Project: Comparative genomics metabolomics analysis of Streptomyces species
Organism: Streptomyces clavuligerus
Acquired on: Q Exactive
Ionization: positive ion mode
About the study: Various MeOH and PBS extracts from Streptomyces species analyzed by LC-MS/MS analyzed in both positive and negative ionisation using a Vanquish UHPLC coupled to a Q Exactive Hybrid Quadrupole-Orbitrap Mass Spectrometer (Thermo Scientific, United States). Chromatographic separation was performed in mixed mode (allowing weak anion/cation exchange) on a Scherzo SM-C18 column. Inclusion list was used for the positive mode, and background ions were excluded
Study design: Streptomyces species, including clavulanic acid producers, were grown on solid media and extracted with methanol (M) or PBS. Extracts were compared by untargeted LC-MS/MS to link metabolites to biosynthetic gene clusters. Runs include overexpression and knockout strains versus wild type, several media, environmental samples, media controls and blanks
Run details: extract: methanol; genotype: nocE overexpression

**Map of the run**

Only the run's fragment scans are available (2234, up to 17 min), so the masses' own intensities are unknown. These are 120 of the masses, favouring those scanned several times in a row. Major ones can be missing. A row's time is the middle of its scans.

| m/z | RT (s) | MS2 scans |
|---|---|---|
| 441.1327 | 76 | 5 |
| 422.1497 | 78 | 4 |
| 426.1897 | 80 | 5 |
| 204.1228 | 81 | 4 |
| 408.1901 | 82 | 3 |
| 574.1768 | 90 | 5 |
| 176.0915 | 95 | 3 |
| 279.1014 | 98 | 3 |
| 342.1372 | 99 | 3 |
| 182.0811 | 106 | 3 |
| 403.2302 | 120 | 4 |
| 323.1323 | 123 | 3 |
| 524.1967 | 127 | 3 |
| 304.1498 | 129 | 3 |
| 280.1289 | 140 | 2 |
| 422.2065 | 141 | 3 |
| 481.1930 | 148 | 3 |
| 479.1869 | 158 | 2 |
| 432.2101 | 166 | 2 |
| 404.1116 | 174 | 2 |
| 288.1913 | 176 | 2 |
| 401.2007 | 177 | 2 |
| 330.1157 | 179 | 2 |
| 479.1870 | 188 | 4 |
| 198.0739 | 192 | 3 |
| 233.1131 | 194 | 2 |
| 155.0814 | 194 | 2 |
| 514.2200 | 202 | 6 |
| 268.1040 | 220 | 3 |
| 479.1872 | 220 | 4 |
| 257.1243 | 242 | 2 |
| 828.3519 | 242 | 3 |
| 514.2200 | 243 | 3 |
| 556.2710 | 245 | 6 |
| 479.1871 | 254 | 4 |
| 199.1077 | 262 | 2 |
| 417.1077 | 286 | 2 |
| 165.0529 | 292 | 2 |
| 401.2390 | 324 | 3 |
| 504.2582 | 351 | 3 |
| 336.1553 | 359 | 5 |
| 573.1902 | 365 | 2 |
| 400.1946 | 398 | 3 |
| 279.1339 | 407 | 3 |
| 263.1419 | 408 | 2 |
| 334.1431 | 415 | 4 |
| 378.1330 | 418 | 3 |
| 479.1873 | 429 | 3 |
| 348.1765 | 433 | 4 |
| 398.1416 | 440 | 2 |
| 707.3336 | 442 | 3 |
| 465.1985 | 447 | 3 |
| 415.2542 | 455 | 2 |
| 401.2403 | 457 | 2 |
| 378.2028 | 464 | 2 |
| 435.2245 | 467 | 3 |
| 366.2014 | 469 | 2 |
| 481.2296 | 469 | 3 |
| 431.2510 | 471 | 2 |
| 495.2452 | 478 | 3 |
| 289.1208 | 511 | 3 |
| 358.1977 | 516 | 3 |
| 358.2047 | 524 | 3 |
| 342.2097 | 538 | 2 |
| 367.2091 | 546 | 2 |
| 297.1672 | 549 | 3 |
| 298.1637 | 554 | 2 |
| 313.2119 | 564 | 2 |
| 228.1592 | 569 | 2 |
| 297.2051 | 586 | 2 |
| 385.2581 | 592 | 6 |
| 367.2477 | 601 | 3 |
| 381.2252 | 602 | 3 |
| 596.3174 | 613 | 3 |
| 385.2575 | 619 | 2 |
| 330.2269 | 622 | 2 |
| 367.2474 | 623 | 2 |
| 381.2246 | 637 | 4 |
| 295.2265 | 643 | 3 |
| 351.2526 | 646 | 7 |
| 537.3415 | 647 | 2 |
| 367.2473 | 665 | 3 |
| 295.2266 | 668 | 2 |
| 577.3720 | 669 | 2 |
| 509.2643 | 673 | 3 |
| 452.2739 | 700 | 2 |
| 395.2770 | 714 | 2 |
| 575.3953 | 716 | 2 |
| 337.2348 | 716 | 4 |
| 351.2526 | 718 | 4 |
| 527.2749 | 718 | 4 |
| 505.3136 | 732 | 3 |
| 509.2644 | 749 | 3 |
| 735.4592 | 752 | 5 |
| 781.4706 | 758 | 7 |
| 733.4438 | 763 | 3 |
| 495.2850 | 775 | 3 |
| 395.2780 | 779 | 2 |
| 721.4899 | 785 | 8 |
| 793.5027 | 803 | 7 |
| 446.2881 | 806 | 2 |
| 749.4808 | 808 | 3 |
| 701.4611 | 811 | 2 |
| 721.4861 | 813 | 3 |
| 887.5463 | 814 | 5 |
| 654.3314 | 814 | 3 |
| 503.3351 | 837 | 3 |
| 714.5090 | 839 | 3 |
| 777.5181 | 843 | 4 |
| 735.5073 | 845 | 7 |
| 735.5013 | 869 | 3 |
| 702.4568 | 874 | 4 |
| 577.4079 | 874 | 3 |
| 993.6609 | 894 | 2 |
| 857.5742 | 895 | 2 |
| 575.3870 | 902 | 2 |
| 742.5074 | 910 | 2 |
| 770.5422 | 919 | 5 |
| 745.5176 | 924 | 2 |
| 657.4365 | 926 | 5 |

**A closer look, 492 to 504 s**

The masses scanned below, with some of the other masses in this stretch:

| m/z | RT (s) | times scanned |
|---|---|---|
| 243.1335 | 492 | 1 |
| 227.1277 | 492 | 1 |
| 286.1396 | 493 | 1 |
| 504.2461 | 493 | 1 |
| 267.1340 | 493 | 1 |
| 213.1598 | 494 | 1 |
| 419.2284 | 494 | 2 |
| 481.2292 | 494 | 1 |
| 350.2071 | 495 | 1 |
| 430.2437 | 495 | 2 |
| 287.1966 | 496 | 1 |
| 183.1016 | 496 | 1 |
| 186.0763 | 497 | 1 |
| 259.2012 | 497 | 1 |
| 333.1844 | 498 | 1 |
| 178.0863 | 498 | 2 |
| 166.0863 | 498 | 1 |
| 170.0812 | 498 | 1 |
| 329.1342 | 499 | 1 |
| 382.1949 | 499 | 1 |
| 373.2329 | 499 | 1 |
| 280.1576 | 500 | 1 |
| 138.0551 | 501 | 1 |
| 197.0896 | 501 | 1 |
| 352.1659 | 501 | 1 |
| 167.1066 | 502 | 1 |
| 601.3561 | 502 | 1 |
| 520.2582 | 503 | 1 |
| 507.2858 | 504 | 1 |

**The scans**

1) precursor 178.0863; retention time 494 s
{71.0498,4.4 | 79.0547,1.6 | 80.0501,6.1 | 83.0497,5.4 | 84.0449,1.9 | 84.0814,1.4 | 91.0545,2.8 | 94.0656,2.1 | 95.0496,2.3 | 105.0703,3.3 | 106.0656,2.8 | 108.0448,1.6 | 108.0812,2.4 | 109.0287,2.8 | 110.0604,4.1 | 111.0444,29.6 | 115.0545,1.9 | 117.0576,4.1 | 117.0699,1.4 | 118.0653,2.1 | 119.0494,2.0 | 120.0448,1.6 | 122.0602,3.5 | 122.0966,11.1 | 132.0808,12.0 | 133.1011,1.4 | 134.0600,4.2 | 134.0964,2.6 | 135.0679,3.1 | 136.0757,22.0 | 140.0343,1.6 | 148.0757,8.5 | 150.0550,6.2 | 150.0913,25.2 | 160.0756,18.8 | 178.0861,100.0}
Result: Composition C10H12NO2+; not identified further.
Peaks:
178.0861 C10H12NO2+ precursor
160.0756 C10H10NO+
150.0913 C9H12NO+
150.0550 C8H8NO2+
148.0757 C9H10NO+
136.0757 C8H10NO+
135.0679 C8H9NO+•
134.0964 C9H12N+
134.0600 C8H8NO+
132.0808 C9H10N+
122.0966 C8H12N+
122.0602 C7H8NO+
120.0448 C7H6NO+
119.0494 C8H7O+
118.0653 C8H8N+
117.0699 C9H9+
117.0576 C8H7N+•
115.0545 C9H7+
111.0444 C6H7O2+
110.0604 C6H8NO+
109.0287 C6H5O2+
108.0812 C7H10N+
108.0448 C6H6NO+
106.0656 C7H8N+
105.0703 C8H9+
95.0496 C6H7O+
94.0656 C6H8N+
91.0545 C7H7+
84.0449 C4H6NO+
83.0497 C5H7O+
80.0501 C5H6N+
79.0547 C6H7+
71.0498 C4H7O+

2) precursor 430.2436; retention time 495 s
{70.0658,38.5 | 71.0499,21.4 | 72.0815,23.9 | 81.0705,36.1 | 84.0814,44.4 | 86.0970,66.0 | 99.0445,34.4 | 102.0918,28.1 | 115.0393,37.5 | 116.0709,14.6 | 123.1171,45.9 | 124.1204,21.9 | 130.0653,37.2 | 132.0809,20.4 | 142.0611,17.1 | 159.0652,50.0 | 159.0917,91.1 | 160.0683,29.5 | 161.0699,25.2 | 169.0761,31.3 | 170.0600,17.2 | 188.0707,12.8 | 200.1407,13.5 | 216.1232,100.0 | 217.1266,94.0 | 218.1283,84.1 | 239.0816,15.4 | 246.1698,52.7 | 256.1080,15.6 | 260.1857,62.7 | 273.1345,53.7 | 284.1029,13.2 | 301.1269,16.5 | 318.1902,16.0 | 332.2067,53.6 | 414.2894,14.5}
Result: Tentative composition C21H36NO8+. This scan alone may not settle the call.
Peaks:
332.2067 C16H30NO6+
273.1345 C13H21O6+
260.1857 C13H26NO4+
246.1698 C12H24NO4+
216.1232 C10H18NO4+
188.0707 C11H10NO2+
170.0600 C11H8NO+
159.0652 C7H11O4+
132.0809 C9H10N+
130.0653 C9H8N+
123.1171 C9H15+
116.0709 C5H10NO2+
115.0393 C5H7O3+
102.0918 C5H12NO+
99.0445 C5H7O2+
86.0970 C5H12N+
84.0814 C5H10N+
81.0705 C6H9+
72.0815 C4H10N+
71.0499 C4H7O+
70.0658 C4H8N+

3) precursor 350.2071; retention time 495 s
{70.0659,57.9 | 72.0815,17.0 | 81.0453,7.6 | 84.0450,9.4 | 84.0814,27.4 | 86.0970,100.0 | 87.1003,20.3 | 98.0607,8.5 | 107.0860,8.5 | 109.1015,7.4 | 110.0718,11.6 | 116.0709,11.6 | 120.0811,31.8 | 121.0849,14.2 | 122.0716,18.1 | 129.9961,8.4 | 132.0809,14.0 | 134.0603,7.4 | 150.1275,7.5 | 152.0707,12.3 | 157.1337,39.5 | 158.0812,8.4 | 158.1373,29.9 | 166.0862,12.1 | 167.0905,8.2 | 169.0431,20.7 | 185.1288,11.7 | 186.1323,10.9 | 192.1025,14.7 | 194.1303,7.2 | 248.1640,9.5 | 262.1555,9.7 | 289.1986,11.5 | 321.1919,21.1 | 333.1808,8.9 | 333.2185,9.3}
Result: Ion C18H28N3O4+, likely [M+H]+ of C18H27N3O4; structure open.
Peaks:
333.1808 C18H25N2O4+
262.1555 C14H20N3O2+
248.1640 C15H22NO2+
192.1025 C11H14NO2+
185.1288 C9H17N2O2+
166.0862 C9H12NO2+
158.0812 C7H12NO3+
157.1337 C8H17N2O+
152.0707 C8H10NO2+
150.1275 C10H16N+
134.0603 C8H8NO+
132.0809 C9H10N+
122.0716 C6H8N3+
120.0811 C8H10N+
116.0709 C5H10NO2+
110.0718 C5H8N3+
109.1015 C8H13+
107.0860 C8H11+
98.0607 C5H8NO+
86.0970 C5H12N+
84.0814 C5H10N+
84.0450 C4H6NO+
81.0453 C4H5N2+
72.0815 C4H10N+
70.0659 C4H8N+
Ranked candidates for C18H27N3O4 [M+H]+:
Leu-Ala-Phe, CC(C)CC(N)C(=O)NC(C)C(=O)NC(Cc1ccccc1)C(=O)O (0.16)
Ala-Leu-Phe, CC(C)CC(NC(=O)C(C)N)C(=O)NC(Cc1ccccc1)C(=O)O (0.09)
Ala-Ile-Phe, CCC(C)C(NC(=O)C(C)N)C(=O)NC(Cc1ccccc1)C(=O)O (0.05)
Ile-Ala-Phe, CCC(C)C(N)C(=O)NC(C)C(=O)NC(Cc1ccccc1)C(=O)O (0.05)
Ala-Phe-Leu, CC(C)CC(NC(=O)C(Cc1ccccc1)NC(=O)C(C)N)C(=O)O (0.04)
not listed (0.61)

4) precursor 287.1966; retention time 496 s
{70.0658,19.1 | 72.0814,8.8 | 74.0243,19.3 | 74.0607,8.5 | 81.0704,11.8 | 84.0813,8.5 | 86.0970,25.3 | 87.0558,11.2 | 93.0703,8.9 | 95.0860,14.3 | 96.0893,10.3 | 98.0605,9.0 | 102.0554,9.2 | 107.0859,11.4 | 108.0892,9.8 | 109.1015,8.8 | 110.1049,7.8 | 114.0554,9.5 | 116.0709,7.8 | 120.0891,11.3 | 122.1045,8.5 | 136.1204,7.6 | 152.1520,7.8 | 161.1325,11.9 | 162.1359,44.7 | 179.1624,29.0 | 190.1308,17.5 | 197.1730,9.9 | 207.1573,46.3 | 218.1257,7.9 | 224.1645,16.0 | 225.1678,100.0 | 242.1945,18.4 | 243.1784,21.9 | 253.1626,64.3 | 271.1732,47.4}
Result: Low-mass fragments fit 161.1325 C12H17+, 116.0709 C5H10NO2+, 114.0554 C5H8NO2+, 109.1015 C8H13+, 107.0859 C8H11+, 102.0554 C4H8NO2+, 98.0605 C5H8NO+, 95.0860 C7H11+, 93.0703 C7H9+, 87.0558 C3H7N2O+, 86.0970 C5H12N+, 84.0813 C5H10N+, 81.0704 C6H9+, 74.0607 C3H8NO+, 74.0243 C2H4NO2+, 72.0814 C4H10N+, 70.0658 C4H8N+.

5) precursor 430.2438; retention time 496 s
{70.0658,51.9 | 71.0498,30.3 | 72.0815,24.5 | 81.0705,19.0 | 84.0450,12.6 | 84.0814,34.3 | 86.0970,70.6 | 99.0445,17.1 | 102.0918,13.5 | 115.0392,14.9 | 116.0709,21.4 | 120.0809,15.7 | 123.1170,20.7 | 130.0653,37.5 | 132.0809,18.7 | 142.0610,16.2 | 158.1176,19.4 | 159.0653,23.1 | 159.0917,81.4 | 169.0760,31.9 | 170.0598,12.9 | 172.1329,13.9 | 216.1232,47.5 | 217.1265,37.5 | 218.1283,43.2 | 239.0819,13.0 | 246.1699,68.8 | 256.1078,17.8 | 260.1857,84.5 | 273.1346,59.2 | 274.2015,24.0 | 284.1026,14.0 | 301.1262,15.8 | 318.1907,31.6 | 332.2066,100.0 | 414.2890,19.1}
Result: Tentative composition C21H36NO8+. This scan alone may not settle the call.
Peaks:
332.2066 C16H30NO6+
318.1907 C15H28NO6+
274.2015 C14H28NO4+
273.1346 C13H21O6+
260.1857 C13H26NO4+
246.1699 C12H24NO4+
216.1232 C10H18NO4+
172.1329 C9H18NO2+
170.0598 C11H8NO+
159.0653 C7H11O4+
158.1176 C8H16NO2+
132.0809 C9H10N+
130.0653 C9H8N+
123.1170 C9H15+
120.0809 C8H10N+
116.0709 C5H10NO2+
115.0392 C5H7O3+
102.0918 C5H12NO+
99.0445 C5H7O2+
86.0970 C5H12N+
84.0814 C5H10N+
84.0450 C4H6NO+
81.0705 C6H9+
72.0815 C4H10N+
71.0498 C4H7O+
70.0658 C4H8N+

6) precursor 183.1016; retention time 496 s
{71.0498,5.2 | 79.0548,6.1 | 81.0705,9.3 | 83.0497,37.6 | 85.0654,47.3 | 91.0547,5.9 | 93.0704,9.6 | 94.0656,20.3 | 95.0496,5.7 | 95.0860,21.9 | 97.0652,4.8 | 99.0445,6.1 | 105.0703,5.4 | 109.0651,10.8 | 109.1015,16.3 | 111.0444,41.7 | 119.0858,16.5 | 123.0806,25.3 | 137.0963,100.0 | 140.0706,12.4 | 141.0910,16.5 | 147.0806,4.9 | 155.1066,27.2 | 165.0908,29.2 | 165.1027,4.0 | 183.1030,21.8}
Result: Composition C10H15O3+; not identified further.
Peaks:
183.1030 C10H15O3+ precursor
165.0908 C10H13O2+
155.1066 C9H15O2+
147.0806 C10H11O+
141.0910 C8H13O2+
137.0963 C9H13O+
123.0806 C8H11O+
119.0858 C9H11+
111.0444 C6H7O2+
109.1015 C8H13+
109.0651 C7H9O+
105.0703 C8H9+
99.0445 C5H7O2+
97.0652 C6H9O+
95.0860 C7H11+
95.0496 C6H7O+
93.0704 C7H9+
91.0547 C7H7+
85.0654 C5H9O+
83.0497 C5H7O+
81.0705 C6H9+
79.0548 C6H7+
71.0498 C4H7O+

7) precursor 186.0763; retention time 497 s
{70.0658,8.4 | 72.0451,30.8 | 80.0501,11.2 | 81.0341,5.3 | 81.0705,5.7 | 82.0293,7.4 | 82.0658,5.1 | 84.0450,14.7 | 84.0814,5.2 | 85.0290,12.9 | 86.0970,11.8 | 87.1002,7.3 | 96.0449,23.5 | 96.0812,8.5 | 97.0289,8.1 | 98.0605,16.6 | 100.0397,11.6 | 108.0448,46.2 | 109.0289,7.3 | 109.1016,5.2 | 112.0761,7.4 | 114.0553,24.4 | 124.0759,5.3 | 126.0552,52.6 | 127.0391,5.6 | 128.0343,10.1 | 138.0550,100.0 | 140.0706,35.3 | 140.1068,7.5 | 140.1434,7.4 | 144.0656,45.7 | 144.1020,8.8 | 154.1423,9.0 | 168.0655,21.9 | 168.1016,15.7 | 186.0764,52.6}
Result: Composition C8H12NO4+; not identified further.
Peaks:
186.0764 C8H12NO4+ precursor
168.0655 C8H10NO3+
144.0656 C6H10NO3+
140.0706 C7H10NO2+
138.0550 C7H8NO2+
128.0343 C5H6NO3+
127.0391 C6H7O3+
126.0552 C6H8NO2+
124.0759 C7H10NO+
114.0553 C5H8NO2+
112.0761 C6H10NO+
109.0289 C6H5O2+
108.0448 C6H6NO+
100.0397 C4H6NO2+
98.0605 C5H8NO+
97.0289 C5H5O2+
96.0812 C6H10N+
96.0449 C5H6NO+
86.0970 C5H12N+
85.0290 C4H5O2+
84.0814 C5H10N+
84.0450 C4H6NO+
82.0658 C5H8N+
82.0293 C4H4NO+
81.0705 C6H9+
81.0341 C5H5O+
80.0501 C5H6N+
72.0451 C3H6NO+
70.0658 C4H8N+

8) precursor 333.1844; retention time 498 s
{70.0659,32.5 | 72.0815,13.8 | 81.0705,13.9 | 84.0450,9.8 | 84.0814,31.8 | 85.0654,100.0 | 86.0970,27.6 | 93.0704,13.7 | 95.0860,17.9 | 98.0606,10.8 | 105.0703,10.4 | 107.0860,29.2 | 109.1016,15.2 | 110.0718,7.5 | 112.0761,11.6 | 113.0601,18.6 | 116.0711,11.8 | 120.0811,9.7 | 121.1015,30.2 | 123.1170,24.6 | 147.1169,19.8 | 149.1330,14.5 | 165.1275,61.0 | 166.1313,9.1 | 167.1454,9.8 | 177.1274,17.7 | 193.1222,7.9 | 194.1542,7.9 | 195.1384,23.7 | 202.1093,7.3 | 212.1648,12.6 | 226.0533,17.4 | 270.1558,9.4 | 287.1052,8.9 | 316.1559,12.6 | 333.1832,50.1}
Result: Tentative composition C15H29N2O4S+.
Peaks:
333.1832 C15H29N2O4S+ precursor
212.1648 C12H22NO2+
195.1384 C12H19O2+
194.1542 C12H20NO+
193.1222 C12H17O2+
177.1274 C12H17O+
165.1275 C11H17O+
149.1330 C11H17+
147.1169 C11H15+
123.1170 C9H15+
121.1015 C9H13+
120.0811 C8H10N+
116.0711 C5H10NO2+
113.0601 C6H9O2+
112.0761 C6H10NO+
109.1016 C8H13+
107.0860 C8H11+
105.0703 C8H9+
98.0606 C5H8NO+
95.0860 C7H11+
93.0704 C7H9+
86.0970 C5H12N+
85.0654 C5H9O+
84.0814 C5H10N+
84.0450 C4H6NO+
81.0705 C6H9+
72.0815 C4H10N+
70.0659 C4H8N+

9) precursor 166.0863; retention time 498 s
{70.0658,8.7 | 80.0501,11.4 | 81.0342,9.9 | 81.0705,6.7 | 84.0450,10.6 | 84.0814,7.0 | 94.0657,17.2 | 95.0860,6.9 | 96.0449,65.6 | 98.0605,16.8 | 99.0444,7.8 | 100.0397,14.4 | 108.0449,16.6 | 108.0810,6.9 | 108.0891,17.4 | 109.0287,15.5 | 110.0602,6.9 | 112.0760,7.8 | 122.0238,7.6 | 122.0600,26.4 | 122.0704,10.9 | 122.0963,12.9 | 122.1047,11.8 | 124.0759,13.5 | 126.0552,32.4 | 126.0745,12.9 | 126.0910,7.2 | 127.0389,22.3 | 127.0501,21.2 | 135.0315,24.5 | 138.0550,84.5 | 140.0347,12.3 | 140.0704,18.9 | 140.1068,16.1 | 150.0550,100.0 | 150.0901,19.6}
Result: Composition C9H12NO2+; not identified further.
Peaks:
150.0550 C8H8NO2+
140.0704 C7H10NO2+
138.0550 C7H8NO2+
126.0552 C6H8NO2+
124.0759 C7H10NO+
122.0963 C8H12N+
122.0600 C7H8NO+
122.0238 C6H4NO2+
112.0760 C6H10NO+
110.0602 C6H8NO+
109.0287 C6H5O2+
108.0810 C7H10N+
108.0449 C6H6NO+
100.0397 C4H6NO2+
99.0444 C5H7O2+
98.0605 C5H8NO+
96.0449 C5H6NO+
95.0860 C7H11+
94.0657 C6H8N+
84.0814 C5H10N+
84.0450 C4H6NO+
81.0705 C6H9+
81.0342 C5H5O+
80.0501 C5H6N+
70.0658 C4H8N+

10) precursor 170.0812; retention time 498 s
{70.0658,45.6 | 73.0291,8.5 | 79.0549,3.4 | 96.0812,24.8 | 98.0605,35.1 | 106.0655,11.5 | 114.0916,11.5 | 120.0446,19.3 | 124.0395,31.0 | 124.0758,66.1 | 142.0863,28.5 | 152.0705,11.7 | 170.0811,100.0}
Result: Composition C8H12NO3+; not identified further.
Peaks:
170.0811 C8H12NO3+ precursor
152.0705 C8H10NO2+
142.0863 C7H12NO2+
124.0758 C7H10NO+
124.0395 C6H6NO2+
120.0446 C7H6NO+
114.0916 C6H12NO+
106.0655 C7H8N+
98.0605 C5H8NO+
96.0812 C6H10N+
79.0549 C6H7+
73.0291 C3H5O2+
70.0658 C4H8N+
Ranked candidates for C8H11NO3 [M+H]+:
CC1OC(=O)C2CCCN2C1=O (0.13)
not listed (0.87)

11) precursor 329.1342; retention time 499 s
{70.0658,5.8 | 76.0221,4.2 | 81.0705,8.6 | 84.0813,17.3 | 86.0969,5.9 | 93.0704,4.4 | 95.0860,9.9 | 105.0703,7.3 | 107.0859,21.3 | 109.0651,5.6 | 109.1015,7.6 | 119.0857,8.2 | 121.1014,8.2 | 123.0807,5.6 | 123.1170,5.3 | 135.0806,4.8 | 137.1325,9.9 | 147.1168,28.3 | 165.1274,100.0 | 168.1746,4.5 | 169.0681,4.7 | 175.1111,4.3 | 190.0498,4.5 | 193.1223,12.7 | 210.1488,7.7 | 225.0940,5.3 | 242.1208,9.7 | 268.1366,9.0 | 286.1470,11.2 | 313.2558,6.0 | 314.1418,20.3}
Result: Low-mass fragments fit 165.1274 C11H17O+, 147.1168 C11H15+, 137.1325 C10H17+, 123.1170 C9H15+, 123.0807 C8H11O+, 121.1014 C9H13+, 119.0857 C9H11+, 109.1015 C8H13+, 109.0651 C7H9O+, 107.0859 C8H11+, 105.0703 C8H9+, 95.0860 C7H11+, 86.0969 C5H12N+, 84.0813 C5H10N+, 81.0705 C6H9+, 70.0658 C4H8N+. Candidate ion formulas, none certain: C14H21N2O7+, score 0.42.

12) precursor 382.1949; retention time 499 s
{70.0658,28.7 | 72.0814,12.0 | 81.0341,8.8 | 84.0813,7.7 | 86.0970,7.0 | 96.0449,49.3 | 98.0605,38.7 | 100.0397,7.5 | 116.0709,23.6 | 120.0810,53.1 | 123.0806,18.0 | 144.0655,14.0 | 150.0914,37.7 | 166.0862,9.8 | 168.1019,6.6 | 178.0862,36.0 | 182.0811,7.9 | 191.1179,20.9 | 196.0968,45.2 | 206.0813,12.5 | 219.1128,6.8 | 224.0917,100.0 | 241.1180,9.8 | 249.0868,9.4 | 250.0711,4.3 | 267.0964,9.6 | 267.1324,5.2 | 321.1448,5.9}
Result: Ion C16H29N3NaO6+, likely [M+Na]+ of C16H29N3O6; structure open. This ion alone may not settle the call.
Peaks:
267.1324 C11H20N2NaO4+
267.0964 C10H16N2NaO5+
241.1180 C11H17N2O4+
224.0917 C11H14NO4+
206.0813 C11H12NO3+
196.0968 C10H14NO3+
191.1179 C11H15N2O+
182.0811 C9H12NO3+
178.0862 C10H12NO2+
168.1019 C9H14NO2+
166.0862 C9H12NO2+
150.0914 C9H12NO+
144.0655 C6H10NO3+
123.0806 C8H11O+
120.0810 C8H10N+
116.0709 C5H10NO2+
100.0397 C4H6NO2+
98.0605 C5H8NO+
96.0449 C5H6NO+
86.0970 C5H12N+
84.0813 C5H10N+
81.0341 C5H5O+
72.0814 C4H10N+
70.0658 C4H8N+

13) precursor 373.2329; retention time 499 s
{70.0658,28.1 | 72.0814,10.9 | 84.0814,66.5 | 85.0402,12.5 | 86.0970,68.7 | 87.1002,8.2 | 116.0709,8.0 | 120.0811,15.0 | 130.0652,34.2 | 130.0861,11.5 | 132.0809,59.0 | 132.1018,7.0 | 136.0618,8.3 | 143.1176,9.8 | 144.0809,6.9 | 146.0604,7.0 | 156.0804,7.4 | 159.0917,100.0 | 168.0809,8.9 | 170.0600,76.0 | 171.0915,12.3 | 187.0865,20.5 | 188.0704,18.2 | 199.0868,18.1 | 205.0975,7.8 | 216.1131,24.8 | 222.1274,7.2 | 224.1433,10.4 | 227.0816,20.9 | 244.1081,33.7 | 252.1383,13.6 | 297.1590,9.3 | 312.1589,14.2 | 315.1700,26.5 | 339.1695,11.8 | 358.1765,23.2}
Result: Tentative composition C18H33N2O6+. This spectrum alone may not be enough to confirm it.
Peaks:
224.1433 C16H18N+
205.0975 C11H13N2O2+
199.0868 C12H11N2O+
188.0704 C11H10NO2+
187.0865 C11H11N2O+
171.0915 C11H11N2+
170.0600 C11H8NO+
168.0809 C12H10N+
159.0917 C10H11N2+
156.0804 C11H10N+
146.0604 C9H8NO+
144.0809 C10H10N+
143.1176 C7H15N2O+
132.1018 C6H14NO2+
132.0809 C9H10N+
130.0861 C6H12NO2+
130.0652 C9H8N+
120.0811 C8H10N+
116.0709 C5H10NO2+
86.0970 C5H12N+
85.0402 C3H5N2O+
84.0814 C5H10N+
72.0814 C4H10N+
70.0658 C4H8N+
Ranked candidates for C18H32N2O6 [M+H]+:
O=C(O)CCCCC(=O)NCCCCCCNC(=O)CCCCC(=O)O (0.23)
not listed (0.77)

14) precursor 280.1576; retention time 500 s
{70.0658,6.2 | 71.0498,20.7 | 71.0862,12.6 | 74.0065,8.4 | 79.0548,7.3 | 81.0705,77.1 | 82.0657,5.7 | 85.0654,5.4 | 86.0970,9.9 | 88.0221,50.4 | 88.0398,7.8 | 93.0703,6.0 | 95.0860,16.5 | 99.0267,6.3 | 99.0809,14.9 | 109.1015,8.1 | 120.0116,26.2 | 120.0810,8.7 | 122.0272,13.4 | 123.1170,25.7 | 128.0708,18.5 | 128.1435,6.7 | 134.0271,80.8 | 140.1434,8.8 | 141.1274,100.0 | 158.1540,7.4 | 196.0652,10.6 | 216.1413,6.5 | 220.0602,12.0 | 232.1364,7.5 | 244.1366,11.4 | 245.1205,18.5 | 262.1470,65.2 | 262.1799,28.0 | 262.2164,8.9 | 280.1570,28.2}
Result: Tentatively S-(1,4-dihydroxynonan-3-yl)-cysteine, CCCCCC(O)C(CCO)SCC(N)C(=O)O (C12H25NO4S, [M+H]+). Class: Carboxylic acids and derivatives.
Peaks:
280.1570 C12H26NO4S+ precursor
262.1470 C12H24NO3S+
245.1205 C12H21O3S+
244.1366 C12H22NO2S+
232.1364 C11H22NO2S+
216.1413 C11H22NOS+
158.1540 C9H20NO+
141.1274 C9H17O+
140.1434 C9H18N+
134.0271 C4H8NO2S+
128.1435 C8H18N+
128.0708 C6H10NO2+
123.1170 C9H15+
122.0272 C3H8NO2S+
120.0810 C8H10N+
120.0116 C3H6NO2S+
109.1015 C8H13+
99.0809 C6H11O+
99.0267 C5H7S+
95.0860 C7H11+
93.0703 C7H9+
88.0398 C3H6NO2+
88.0221 C3H6NS+
86.0970 C5H12N+
85.0654 C5H9O+
82.0657 C5H8N+
81.0705 C6H9+
79.0548 C6H7+
74.0065 C2H4NS+
71.0862 C5H11+
71.0498 C4H7O+
70.0658 C4H8N+
Ranked candidates for C12H25NO4S [M+H]+:
S-(1,4-dihydroxynonan-3-yl)-cysteine, CCCCCC(O)C(CCO)SCC(N)C(=O)O (0.60)
not listed (0.40)

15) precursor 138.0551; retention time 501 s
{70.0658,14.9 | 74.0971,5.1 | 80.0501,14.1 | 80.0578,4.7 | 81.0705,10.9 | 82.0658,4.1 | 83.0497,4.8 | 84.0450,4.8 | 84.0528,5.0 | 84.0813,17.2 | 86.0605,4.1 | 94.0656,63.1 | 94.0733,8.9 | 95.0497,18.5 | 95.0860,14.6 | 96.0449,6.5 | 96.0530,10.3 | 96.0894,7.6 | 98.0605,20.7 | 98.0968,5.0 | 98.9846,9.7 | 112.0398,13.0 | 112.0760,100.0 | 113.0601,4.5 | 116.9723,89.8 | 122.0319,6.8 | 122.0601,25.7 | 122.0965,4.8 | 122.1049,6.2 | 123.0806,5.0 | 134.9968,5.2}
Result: Composition C7H8NO2+; not identified further. Much of the strong signal is not assigned to this ion.

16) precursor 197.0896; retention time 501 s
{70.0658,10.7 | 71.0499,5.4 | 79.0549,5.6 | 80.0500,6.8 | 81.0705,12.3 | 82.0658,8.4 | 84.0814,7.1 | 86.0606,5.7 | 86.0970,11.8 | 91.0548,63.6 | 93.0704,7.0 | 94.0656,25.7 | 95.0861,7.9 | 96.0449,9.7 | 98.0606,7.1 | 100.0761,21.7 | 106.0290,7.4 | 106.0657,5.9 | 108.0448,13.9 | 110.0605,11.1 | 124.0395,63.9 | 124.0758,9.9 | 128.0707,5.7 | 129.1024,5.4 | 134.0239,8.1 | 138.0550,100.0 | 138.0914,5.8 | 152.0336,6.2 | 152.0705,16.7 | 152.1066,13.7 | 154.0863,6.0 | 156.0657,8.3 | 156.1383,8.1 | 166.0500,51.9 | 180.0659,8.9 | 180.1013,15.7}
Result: Low-mass fragments fit 129.1024 C6H13N2O+, 128.0707 C6H10NO2+, 100.0761 C5H10NO+, 98.0606 C5H8NO+, 86.0970 C5H12N+, 86.0606 C4H8NO+, 84.0814 C5H10N+, 82.0658 C5H8N+, 71.0499 C4H7O+, 70.0658 C4H8N+.

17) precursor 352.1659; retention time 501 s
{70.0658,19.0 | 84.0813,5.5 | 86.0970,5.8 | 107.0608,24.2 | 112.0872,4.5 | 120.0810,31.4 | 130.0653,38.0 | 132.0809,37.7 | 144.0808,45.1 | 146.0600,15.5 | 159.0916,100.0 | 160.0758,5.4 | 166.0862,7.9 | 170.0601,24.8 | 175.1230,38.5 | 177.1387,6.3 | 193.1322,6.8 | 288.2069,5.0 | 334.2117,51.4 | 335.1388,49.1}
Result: [M+H]+ of C20H21N3O3; probably Trp-Phe, NC(Cc1c[nH]c2ccccc12)C(=O)NC(Cc1ccccc1)C(=O)O or a near isomer. Class: Carboxylic acids and derivatives.
Peaks:
335.1388 C20H19N2O3+
177.1387 C11H17N2+
175.1230 C11H15N2+
170.0601 C11H8NO+
166.0862 C9H12NO2+
160.0758 C10H10NO+
159.0916 C10H11N2+
146.0600 C9H8NO+
144.0808 C10H10N+
132.0809 C9H10N+
130.0653 C9H8N+
120.0810 C8H10N+
112.0872 C5H10N3+
107.0608 C6H7N2+
86.0970 C5H12N+
84.0813 C5H10N+
70.0658 C4H8N+

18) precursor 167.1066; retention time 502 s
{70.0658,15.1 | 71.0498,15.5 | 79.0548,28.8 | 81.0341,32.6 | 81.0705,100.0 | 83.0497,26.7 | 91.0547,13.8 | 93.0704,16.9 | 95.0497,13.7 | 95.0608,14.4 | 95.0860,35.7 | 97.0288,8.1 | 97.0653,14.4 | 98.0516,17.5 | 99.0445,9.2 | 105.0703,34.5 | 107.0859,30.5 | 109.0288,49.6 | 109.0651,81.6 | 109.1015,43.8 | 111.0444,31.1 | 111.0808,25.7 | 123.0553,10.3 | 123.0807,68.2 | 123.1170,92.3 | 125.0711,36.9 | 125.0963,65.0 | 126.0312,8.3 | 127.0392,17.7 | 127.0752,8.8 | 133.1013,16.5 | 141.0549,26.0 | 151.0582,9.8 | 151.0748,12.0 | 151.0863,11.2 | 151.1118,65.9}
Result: Precursor loses C2H2O to 125.0963, CO2 to 123.1170, C4H8 to 111.0444, C2H4O2 to 107.0859. Low-mass fragments fit 151.1118 C10H15O+, 133.1013 C10H13+, 127.0752 C7H11O2+, 125.0963 C8H13O+, 125.0711 C6H9N2O+, 123.1170 C9H15+, 123.0807 C8H11O+, 123.0553 C6H7N2O+, 111.0808 C7H11O+, 111.0444 C6H7O2+, 109.1015 C8H13+, 109.0651 C7H9O+, 109.0288 C6H5O2+, 107.0859 C8H11+, 105.0703 C8H9+, 99.0445 C5H7O2+, 97.0653 C6H9O+, 97.0288 C5H5O2+, 95.0860 C7H11+, 95.0608 C5H7N2+, 95.0497 C6H7O+, 93.0704 C7H9+, 91.0547 C7H7+, 83.0497 C5H7O+, 81.0705 C6H9+, 81.0341 C5H5O+, 79.0548 C6H7+, 71.0498 C4H7O+.

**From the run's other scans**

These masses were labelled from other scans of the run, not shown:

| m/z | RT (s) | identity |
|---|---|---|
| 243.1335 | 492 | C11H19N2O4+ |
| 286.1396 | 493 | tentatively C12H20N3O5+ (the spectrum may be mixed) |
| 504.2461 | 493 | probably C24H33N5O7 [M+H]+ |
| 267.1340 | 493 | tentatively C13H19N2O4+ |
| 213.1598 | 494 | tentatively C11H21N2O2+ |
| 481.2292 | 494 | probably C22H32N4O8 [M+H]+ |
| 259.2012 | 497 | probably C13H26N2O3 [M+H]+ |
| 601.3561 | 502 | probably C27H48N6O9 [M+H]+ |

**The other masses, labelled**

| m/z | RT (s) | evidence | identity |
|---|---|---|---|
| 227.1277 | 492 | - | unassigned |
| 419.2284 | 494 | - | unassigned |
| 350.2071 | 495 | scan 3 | probably C18H27N3O4 [M+H]+ |
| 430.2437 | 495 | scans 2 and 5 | tentatively C21H36NO8+ |
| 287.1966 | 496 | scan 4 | unassigned |
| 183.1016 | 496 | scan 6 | C10H15O3+ |
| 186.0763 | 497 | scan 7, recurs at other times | C8H12NO4+ (perhaps background, or a peak's tail) |
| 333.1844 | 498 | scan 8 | tentatively C15H29N2O4S+ |
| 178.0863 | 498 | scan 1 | C10H12NO2+ |
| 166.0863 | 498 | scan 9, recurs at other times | C9H12NO2+ (perhaps background, or a peak's tail) |
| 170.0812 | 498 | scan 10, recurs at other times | C8H12NO3+ (perhaps background, or a peak's tail) |
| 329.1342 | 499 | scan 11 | unassigned |
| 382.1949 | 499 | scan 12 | probably C16H29N3O6 [M+Na]+ |
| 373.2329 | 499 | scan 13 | tentatively C18H33N2O6+ |
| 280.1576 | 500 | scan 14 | tentatively S-(1,4-dihydroxynonan-3-yl)-cysteine, C12H25NO4S [M+H]+ |
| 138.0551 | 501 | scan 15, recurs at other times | probably C7H8NO2+ (the spectrum may be mixed) (perhaps background, or a peak's tail) |
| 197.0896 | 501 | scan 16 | unassigned |
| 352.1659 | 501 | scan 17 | likely Trp-Phe or an isomer, C20H21N3O3 [M+H]+ |
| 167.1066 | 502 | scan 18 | unassigned |
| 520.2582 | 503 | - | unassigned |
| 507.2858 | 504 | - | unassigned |